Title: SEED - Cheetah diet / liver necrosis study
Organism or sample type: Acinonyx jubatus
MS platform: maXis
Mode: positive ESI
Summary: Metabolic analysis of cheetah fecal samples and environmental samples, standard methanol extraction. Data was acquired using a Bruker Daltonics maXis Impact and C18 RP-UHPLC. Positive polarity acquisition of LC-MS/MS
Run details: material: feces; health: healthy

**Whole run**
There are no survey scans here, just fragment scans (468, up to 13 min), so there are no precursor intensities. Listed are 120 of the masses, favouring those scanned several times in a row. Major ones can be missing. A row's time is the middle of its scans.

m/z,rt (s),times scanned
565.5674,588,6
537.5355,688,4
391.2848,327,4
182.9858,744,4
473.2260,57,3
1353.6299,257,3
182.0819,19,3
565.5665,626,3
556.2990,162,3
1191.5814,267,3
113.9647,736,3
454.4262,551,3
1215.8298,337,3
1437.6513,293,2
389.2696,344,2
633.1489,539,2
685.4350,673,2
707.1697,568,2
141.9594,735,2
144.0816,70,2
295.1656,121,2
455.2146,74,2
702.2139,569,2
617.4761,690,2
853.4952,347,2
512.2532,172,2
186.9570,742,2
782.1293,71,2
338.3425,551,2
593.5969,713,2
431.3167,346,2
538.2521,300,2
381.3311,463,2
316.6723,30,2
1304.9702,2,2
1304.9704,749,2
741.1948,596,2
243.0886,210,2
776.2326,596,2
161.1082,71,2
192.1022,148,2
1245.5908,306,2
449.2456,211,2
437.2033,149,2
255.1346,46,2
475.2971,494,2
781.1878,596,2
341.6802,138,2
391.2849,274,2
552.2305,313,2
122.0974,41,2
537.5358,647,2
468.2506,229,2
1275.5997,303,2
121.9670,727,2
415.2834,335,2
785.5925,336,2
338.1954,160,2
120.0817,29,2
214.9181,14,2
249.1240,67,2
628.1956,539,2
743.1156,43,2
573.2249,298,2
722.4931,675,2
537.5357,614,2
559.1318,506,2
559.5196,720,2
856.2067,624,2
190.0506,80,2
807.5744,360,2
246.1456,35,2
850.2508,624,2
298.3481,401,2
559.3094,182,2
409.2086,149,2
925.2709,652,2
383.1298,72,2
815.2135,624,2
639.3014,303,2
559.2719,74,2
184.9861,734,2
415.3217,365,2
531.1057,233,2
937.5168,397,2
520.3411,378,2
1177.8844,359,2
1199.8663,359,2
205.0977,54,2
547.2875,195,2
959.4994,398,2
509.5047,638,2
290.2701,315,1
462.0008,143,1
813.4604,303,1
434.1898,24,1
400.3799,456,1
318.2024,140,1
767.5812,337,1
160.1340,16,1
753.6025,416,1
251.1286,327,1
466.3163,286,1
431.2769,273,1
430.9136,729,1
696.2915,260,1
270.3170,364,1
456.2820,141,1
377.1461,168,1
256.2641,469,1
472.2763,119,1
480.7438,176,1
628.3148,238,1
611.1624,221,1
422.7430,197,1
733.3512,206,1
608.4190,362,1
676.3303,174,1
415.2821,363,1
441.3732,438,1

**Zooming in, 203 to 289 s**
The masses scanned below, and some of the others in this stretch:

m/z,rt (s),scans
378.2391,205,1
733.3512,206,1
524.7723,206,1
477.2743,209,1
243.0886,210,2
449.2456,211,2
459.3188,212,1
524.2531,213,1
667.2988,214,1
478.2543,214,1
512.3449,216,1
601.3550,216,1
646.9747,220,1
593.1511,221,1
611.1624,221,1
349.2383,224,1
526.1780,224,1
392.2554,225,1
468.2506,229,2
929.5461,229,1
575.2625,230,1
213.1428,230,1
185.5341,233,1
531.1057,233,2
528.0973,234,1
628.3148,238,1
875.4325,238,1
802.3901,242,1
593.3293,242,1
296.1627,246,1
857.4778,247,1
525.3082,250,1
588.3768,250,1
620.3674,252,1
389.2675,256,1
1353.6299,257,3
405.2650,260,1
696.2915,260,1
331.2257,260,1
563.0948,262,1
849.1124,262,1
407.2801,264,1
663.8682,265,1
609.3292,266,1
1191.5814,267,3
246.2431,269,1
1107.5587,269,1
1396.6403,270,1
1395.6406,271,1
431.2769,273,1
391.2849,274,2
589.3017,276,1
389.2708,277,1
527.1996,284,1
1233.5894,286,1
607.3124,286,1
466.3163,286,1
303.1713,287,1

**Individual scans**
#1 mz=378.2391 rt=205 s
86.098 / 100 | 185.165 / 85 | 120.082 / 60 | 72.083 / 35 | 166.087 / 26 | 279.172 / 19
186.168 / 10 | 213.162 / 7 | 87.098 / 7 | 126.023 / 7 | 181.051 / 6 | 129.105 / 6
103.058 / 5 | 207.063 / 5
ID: Likely formula C20H31N3O4 ([M+H]+, ion C20H32N3O4+). Class: Polypeptides.
Chance of each structure for C20H31N3O4 [M+H]+: Val-Leu-Phe, CC(C)CC(NC(=O)C(N)C(C)C)C(=O)NC(Cc1ccccc1)C(=O)O 0.19 | Val-Ile-Phe, CCC(C)C(NC(=O)C(N)C(C)C)C(=O)NC(Cc1ccccc1)C(=O)O 0.08 | other 0.73
Peaks: m/z 86.098 C5H12N+ | m/z 120.082 C8H10N+ | m/z 166.087 C9H12NO2+ | m/z 181.051 C9H9O4+ | m/z 185.165 C10H21N2O+ | m/z 279.172 C15H23N2O3+ (loss of C5H9NO)

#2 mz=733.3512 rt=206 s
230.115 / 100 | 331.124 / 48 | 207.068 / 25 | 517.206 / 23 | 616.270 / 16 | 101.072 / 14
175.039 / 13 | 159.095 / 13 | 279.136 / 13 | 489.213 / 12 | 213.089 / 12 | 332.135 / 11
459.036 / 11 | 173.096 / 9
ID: Fragments with one fitting formula: 101.072 C4H9N2O+.

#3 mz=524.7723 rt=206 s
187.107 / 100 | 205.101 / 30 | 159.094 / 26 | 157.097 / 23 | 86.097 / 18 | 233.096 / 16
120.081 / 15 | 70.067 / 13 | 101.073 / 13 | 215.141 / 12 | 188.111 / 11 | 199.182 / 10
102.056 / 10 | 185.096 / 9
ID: Fragments with one fitting formula: 120.081 C8H10N+, 102.056 C4H8NO2+, 86.097 C5H12N+, 70.067 C4H8N+. Commonly read as 120.081 (phenylalanine immonium), 86.097 (leucine or isoleucine immonium), though other structures fit.

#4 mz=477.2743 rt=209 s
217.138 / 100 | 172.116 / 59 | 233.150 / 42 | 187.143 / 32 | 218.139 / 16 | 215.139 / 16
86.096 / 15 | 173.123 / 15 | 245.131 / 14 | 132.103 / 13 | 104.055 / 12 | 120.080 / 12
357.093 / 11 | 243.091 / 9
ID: [M+H]+ of C21H40N4O6S; a weak lead is CCC(C)C(NC(=O)C(N)CCSC)C(=O)NC(C(=O)NC(CC(C)C)C(=O)O)C(C)O or something close to it.
Peaks: m/z 86.096 C5H12N+ | m/z 132.103 C6H14NO2+ | m/z 172.116 C9H18NS+ | m/z 215.139 C10H19N2O3+ | m/z 217.138 C10H21N2OS+ | m/z 233.150 C10H21N2O4+ | m/z 245.131 C14H17N2O2+

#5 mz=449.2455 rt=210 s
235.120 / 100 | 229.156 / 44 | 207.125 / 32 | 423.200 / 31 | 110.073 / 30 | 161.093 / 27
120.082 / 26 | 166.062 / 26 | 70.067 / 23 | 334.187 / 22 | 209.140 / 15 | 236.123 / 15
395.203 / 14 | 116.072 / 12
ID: Probably not a sample metabolite as such: magnesium adduct ion, MgC17H37N4O8+.

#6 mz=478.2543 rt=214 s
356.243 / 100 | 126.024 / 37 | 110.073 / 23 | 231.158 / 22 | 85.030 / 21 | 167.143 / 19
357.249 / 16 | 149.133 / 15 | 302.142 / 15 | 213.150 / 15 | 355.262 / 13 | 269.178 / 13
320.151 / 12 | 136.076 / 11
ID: Best ion formula, uncertain: C22H37N3NaO7+. Another ion of the same compound would help confirm this.

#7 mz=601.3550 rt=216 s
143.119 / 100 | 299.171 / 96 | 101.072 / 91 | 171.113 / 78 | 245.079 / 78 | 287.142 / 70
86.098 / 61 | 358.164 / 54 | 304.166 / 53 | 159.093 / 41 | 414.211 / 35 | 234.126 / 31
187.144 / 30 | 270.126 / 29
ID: Fragments with one fitting formula: 159.093 C10H11N2+, 101.072 C4H9N2O+, 86.098 C5H12N+. Commonly read as 159.093 (tryptophan immonium), 86.098 (leucine or isoleucine immonium), though other structures fit.

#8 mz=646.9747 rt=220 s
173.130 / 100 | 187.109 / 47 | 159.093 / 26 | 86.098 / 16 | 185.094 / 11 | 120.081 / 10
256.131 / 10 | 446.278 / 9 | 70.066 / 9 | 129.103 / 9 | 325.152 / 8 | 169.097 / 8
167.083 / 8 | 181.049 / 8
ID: Fragments with one fitting formula: 120.081 C8H10N+, 86.098 C5H12N+, 70.066 C4H8N+. Commonly read as 86.098 (leucine or isoleucine immonium), though other structures fit.

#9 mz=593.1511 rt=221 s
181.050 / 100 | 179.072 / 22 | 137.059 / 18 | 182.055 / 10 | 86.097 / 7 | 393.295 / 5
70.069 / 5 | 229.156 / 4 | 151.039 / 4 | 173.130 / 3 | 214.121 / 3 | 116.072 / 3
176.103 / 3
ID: Best ion formula, uncertain: C27H29O15+. Another ion of the same compound would help confirm this.
Peaks: m/z 179.072 C10H11O3+ | m/z 181.050 C9H9O4+

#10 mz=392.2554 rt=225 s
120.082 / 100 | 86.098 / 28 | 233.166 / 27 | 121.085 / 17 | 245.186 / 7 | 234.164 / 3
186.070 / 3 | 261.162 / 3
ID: [M+H]+ of C21H33N3O4; a weak lead is Phe-Leu-Leu, CC(C)CC(NC(=O)C(CC(C)C)NC(=O)C(N)Cc1ccccc1)C(=O)O or something close to it. Class: Polypeptides.
Chance of each structure for C21H33N3O4 [M+H]+: Phe-Leu-Leu, CC(C)CC(NC(=O)C(CC(C)C)NC(=O)C(N)Cc1ccccc1)C(=O)O 0.34 | Phe-Leu-Ile, CCC(C)C(NC(=O)C(CC(C)C)NC(=O)C(N)Cc1ccccc1)C(=O)O 0.14 | Phe-Ile-Leu, CCC(C)C(NC(=O)C(N)Cc1ccccc1)C(=O)NC(CC(C)C)C(=O)O 0.08 | Phe-Ile-Ile, CCC(C)C(NC(=O)C(NC(=O)C(N)Cc1ccccc1)C(C)CC)C(=O)O 0.05 | other 0.39
Peaks: m/z 120.082 C8H10N+ | m/z 233.166 C14H21N2O+ | m/z 245.186 C12H25N2O3+

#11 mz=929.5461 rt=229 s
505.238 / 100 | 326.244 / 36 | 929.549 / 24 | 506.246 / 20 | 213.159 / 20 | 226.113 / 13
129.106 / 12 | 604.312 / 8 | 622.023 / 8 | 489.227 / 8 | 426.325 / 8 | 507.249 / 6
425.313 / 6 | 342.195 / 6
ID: Best ion formula, uncertain: C45H73N10O11+.
Peaks: m/z 226.113 C14H14N2O+• | m/z 929.549 precursor

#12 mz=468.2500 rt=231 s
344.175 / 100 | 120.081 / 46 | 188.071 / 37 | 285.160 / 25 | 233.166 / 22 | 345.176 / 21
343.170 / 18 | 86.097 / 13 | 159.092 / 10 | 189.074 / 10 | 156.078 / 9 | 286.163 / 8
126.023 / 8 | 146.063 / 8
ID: Best ion formula, uncertain: C26H34N3O5+. Possibly formed in the source.
Peaks: m/z 86.097 C5H12N+ | m/z 120.081 C8H10N+ | m/z 156.078 C6H10N3O2+ | m/z 159.092 C10H11N2+ | m/z 188.071 C11H10NO2+ | m/z 233.166 C14H21N2O+ | m/z 285.160 C17H21N2O2+ | m/z 343.170 C24H23O2+ | m/z 344.175 C19H24N2O4+•

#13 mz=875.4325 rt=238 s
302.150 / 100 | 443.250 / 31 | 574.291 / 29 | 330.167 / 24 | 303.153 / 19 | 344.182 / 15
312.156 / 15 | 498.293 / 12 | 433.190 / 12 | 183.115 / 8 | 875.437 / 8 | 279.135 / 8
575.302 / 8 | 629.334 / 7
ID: Best ion formula, uncertain: C41H63N8O11S+.

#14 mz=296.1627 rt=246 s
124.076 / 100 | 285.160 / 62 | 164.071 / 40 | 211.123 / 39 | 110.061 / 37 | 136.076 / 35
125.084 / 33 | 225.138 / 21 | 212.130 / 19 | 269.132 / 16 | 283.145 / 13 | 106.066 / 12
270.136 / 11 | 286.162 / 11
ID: Fragments with one fitting formula: 110.061 C6H8NO+, 106.066 C7H8N+.

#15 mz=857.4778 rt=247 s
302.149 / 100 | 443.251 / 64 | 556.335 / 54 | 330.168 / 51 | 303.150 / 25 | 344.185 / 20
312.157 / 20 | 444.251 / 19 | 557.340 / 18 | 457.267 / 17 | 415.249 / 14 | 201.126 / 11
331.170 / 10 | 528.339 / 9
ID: Best ion formula, uncertain: C42H65N8O11+.
Peaks: m/z 201.126 C9H17N2O3+

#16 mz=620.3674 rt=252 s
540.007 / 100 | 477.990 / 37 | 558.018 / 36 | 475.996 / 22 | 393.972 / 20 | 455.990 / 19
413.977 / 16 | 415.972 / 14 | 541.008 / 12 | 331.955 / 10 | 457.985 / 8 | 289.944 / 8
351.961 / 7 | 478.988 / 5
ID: Composition C31H50N5O8+; not identified further. This scan alone may not settle the call. Much of the strong signal is not assigned to this ion.

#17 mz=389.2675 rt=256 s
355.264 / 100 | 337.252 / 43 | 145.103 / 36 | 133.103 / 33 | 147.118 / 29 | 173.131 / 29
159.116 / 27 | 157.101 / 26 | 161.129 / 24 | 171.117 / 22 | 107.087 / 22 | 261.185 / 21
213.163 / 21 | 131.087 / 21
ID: Composition C24H37O4+; not identified further.

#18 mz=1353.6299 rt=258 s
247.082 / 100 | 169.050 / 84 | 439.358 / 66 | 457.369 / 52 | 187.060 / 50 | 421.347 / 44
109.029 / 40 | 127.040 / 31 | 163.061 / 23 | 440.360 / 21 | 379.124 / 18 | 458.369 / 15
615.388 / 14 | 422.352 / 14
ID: Likely formula C63H100O31 ([M+H]+, ion C63H101O31+). Class: Organooxygen compounds.
Chance of each structure for C63H100O31 [M+H]+: CC(=O)OCC1OC(OC2C(O)COC(OC3C(O)C(C)(C)CC4C5=CCC6C7(C)CCC(OC8OC(C(=O)O)C(O)C(O)C8OC8OC(CO)C(O)C(O)C8OC8OC(CO)C(O)C(O)C8O)C(C)(CO)C7CCC6(C)C5(C)CCC43C)C2O)C(O)C(O)C1OC(C)=O (in silico) 0.07 | CC(=O)OCC1OC(OC2C(O)COC(OC3C(O)C(C)(C)CC4C5=CCC6C7(C)CCC(OC8OC(C(=O)O)C(O)C(O)C8OC8OC(CO)C(O)C(O)C8OC8OC(CO)C(O)C(O)C8O)C(C)(CO)C7CCC6(C)C5(C)CCC43C)C2O)C(O)C(OC(C)=O)C1O (in silico) 0.05 | other 0.88
Peaks: m/z 109.029 C6H5O2+ | m/z 127.040 C6H7O3+ | m/z 163.061 C6H11O5+ | m/z 169.050 C8H9O4+ | m/z 187.060 C8H11O5+ | m/z 247.082 C10H15O7+ | m/z 379.124 C15H23O11+ | m/z 421.347 C30H45O+ | m/z 439.358 C30H47O2+ | m/z 457.369 C30H49O3+

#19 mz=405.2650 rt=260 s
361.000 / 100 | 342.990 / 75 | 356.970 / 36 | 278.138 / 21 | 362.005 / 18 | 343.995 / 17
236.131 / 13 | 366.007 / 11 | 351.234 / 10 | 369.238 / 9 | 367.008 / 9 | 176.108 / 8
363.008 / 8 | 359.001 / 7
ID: Best ion formula, uncertain: C24H37O5+. This scan alone may not settle the call. Much of the strong signal is not assigned to this ion.

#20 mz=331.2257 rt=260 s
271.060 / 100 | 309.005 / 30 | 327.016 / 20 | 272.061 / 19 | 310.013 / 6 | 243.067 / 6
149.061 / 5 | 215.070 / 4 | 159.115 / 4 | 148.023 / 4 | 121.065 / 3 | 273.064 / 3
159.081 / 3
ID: Best ion formula, uncertain: C21H31O3+. This scan alone may not settle the call. Much of the strong signal is not assigned to this ion.

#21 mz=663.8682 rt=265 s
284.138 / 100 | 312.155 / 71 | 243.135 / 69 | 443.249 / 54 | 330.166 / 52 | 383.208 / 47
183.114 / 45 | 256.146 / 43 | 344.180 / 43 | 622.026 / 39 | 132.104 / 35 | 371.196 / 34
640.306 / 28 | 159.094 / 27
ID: Fragments with one fitting formula: 132.104 C6H14NO2+.

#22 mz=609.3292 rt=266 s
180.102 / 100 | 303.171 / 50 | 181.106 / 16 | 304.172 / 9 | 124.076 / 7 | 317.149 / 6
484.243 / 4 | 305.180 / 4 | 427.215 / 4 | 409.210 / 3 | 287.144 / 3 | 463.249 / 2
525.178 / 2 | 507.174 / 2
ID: Likely formula C33H44N4O7 ([M+H]+, ion C33H45N4O7+). Class: Tetrapyrroles and derivatives.
Peaks: m/z 124.076 C7H10NO+ | m/z 180.102 C10H14NO2+ | m/z 303.171 C17H23N2O3+

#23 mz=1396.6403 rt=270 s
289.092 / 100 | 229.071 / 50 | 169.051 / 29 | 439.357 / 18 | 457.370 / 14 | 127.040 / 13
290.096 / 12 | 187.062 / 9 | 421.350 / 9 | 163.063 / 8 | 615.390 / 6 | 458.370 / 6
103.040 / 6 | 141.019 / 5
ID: Fragments with one fitting formula: 103.040 C4H7O3+.

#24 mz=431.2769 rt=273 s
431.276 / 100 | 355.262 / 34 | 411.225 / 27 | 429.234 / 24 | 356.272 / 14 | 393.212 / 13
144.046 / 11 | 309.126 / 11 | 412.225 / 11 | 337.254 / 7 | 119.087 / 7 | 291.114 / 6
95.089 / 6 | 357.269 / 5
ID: Composition C24H40NaO5+; not identified further.

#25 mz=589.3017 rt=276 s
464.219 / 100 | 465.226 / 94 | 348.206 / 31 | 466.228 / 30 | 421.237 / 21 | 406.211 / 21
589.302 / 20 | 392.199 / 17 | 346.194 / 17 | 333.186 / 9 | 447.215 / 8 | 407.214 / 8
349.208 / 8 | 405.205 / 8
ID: Likely formula C33H40N4O6 ([M+H]+, ion C33H41N4O6+). Class: Tetrapyrroles and derivatives.
Chance of each structure for C33H40N4O6 [M+H]+: CC=C1C(=CC2=NC(=Cc3[nH]c(CC4NC(=O)C(CC)=C4C)c(C)c3CCC(=O)O)C(CCC(=O)O)=C2C)NC(=O)C1C (in silico) 0.13 | other 0.87
Peaks: m/z 333.186 C23H25O2+ | m/z 346.194 C22H24N3O+ | m/z 348.206 C19H28N2O4+• | m/z 392.199 C23H26N3O3+ | m/z 405.205 C21H29N2O6+ | m/z 406.211 C21H30N2O6+• | m/z 464.219 C26H30N3O5+ | m/z 465.226 C26H31N3O5+• | m/z 589.302 precursor

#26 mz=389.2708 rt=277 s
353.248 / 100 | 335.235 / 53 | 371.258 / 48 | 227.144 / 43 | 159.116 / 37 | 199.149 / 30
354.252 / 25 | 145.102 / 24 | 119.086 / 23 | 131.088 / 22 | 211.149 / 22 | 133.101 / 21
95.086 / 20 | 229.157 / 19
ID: [M+H-H2O]+ of C24H38O5; best candidate, uncertain: 7-Ketodeoxycholic acid, CC(CCC(=O)O)C1CCC2C3C(=O)CC4CC(O)CCC4(C)C3CC(O)C12C. Class: Steroids and steroid derivatives.
Chance of each structure: 7-Ketodeoxycholic acid, CC(CCC(=O)O)C1CCC2C3C(=O)CC4CC(O)CCC4(C)C3CC(O)C12C as [M+H-H2O]+ 0.66 | CC(CCC(=O)O)C1CCC2C3=CCC4CC(O)CCC4(C)C3=CC(O)C21C as [M+H]+ 0.04 | other 0.30
Peaks: m/z 95.086 C7H11+ | m/z 119.086 C9H11+ | m/z 133.101 C10H13+ | m/z 145.102 C11H13+ | m/z 199.149 C15H19+ | m/z 211.149 C16H19+ | m/z 227.144 C16H19O+ | m/z 353.248 C24H33O2+ (loss of 2 H2O) | m/z 371.258 C24H35O3+ (loss of H2O)

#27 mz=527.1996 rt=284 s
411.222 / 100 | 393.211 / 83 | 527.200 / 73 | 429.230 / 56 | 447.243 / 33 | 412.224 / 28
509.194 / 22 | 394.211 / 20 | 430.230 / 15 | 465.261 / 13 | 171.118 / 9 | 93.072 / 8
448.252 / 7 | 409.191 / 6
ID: Losses from the precursor: SO3 to 447.243. Fragments with one fitting formula: 171.118 C13H15+.

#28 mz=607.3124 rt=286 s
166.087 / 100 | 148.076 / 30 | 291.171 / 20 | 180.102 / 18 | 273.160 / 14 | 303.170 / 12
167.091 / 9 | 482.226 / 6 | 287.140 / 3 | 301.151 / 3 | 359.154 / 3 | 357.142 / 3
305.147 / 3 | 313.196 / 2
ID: Likely formula C33H42N4O7 ([M+H]+, ion C33H43N4O7+). Class: Tetrapyrroles and derivatives.
Peaks: m/z 148.076 C9H10NO+ | m/z 166.087 C9H12NO2+ | m/z 273.160 C16H21N2O2+ | m/z 291.171 C16H23N2O3+ | m/z 303.170 C17H23N2O3+

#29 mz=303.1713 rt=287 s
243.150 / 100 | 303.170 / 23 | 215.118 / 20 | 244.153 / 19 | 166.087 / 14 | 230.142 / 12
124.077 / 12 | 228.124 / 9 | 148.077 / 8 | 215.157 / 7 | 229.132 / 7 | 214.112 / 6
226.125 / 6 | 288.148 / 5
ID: [M+H]+ of C17H22N2O3; a weak lead is CCC1=C(C)C(=O)NC1=Cc1[nH]c(C)c(CCC(=O)O)c1C or something close to it. Class: Tetrapyrroles and derivatives.
Chance of each structure for C17H22N2O3 [M+H]+: CCC1=C(C)C(=O)NC1=Cc1[nH]c(C)c(CCC(=O)O)c1C 0.10 | CCC1=C(CC)C(=Cc2[nH]cc(CCC(=O)O)c2C)NC1=O 0.04 | CCC1=C(C)C(=O)NC1=Cc1cc(C)c(CCCC(=O)O)[nH]1 0.03 | other 0.83
Peaks: m/z 124.077 C7H10NO+ | m/z 148.077 C9H10NO+ | m/z 166.087 C9H12NO2+ | m/z 215.118 C13H15N2O+ (loss of C4H8O2) | m/z 226.125 C15H16NO+ (loss of C2H7NO2) | m/z 230.142 C14H18N2O+• | m/z 243.150 C15H19N2O+ (loss of C2H4O2) | m/z 303.170 precursor

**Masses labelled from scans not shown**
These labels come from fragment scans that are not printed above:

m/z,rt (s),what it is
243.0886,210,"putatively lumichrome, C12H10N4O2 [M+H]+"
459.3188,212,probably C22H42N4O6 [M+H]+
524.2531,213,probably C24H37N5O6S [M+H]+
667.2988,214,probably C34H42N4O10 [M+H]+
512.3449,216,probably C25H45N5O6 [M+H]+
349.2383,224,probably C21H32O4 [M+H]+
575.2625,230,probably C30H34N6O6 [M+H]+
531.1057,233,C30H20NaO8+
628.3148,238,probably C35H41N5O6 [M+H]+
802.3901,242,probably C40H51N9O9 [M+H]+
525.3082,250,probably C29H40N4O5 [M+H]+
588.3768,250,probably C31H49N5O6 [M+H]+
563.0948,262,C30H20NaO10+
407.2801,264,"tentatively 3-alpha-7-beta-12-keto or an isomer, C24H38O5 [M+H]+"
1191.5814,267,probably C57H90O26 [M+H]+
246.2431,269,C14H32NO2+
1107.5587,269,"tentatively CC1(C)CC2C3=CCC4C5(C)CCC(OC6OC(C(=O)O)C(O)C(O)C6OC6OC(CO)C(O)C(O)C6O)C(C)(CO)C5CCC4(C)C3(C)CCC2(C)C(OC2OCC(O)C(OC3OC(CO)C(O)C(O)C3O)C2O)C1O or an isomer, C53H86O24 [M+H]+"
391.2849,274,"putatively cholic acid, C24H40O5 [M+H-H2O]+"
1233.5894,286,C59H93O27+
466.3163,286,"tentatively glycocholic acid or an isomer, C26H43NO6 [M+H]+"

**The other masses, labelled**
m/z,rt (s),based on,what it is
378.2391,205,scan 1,probably C20H31N3O4 [M+H]+
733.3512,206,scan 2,unassigned
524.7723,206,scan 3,unassigned
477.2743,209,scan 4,"tentatively CCC(C)C(NC(=O)C(N)CCSC)C(=O)NC(C(=O)NC(CC(C)C)C(=O)O)C(C)O or an isomer, C21H40N4O6S [M+H]+"
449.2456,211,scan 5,probably a magnesium adduct ion
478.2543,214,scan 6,tentatively C22H37N3NaO7+
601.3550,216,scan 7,unassigned
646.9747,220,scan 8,unassigned
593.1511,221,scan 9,tentatively C27H29O15+
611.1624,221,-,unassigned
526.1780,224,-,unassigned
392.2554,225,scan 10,"tentatively Phe-Leu-Leu or an isomer, C21H33N3O4 [M+H]+"
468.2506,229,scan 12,tentatively C26H34N3O5+
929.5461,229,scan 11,tentatively C45H73N10O11+
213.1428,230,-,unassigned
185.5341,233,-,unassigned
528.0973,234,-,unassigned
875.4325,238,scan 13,tentatively C41H63N8O11S+
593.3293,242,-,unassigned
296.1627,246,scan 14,unassigned
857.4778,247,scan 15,tentatively C42H65N8O11+
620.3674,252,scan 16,probably C31H50N5O8+ (the spectrum may be mixed)
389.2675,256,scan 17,probably C24H37O4+
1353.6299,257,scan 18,probably C63H100O31 [M+H]+
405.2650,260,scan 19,tentatively C24H37O5+ (the spectrum may be mixed)
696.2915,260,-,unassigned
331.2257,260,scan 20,tentatively C21H31O3+ (the spectrum may be mixed)
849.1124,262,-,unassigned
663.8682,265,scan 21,unassigned
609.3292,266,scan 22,probably C33H44N4O7 [M+H]+
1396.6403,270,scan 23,unassigned
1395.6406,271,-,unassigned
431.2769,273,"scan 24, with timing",probably [M+Na]+ of the molecule that gives 391.2849 (putatively cholic acid)
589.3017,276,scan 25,probably C33H40N4O6 [M+H]+
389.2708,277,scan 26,"tentatively 7-Ketodeoxycholic acid, C24H38O5 [M+H-H2O]+"
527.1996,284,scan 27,unassigned
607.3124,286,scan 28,probably C33H42N4O7 [M+H]+
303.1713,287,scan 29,"tentatively CCC1=C(C)C(=O)NC1=Cc1[nH]c(C)c(CCC(=O)O)c1C or an isomer, C17H22N2O3 [M+H]+"

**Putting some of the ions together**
- At 274 s, 2 masses probably come from one molecule, putatively cholic acid (C24H40O5): 391.2849 [M+H-H2O]+ and 431.2769 [M+Na]+.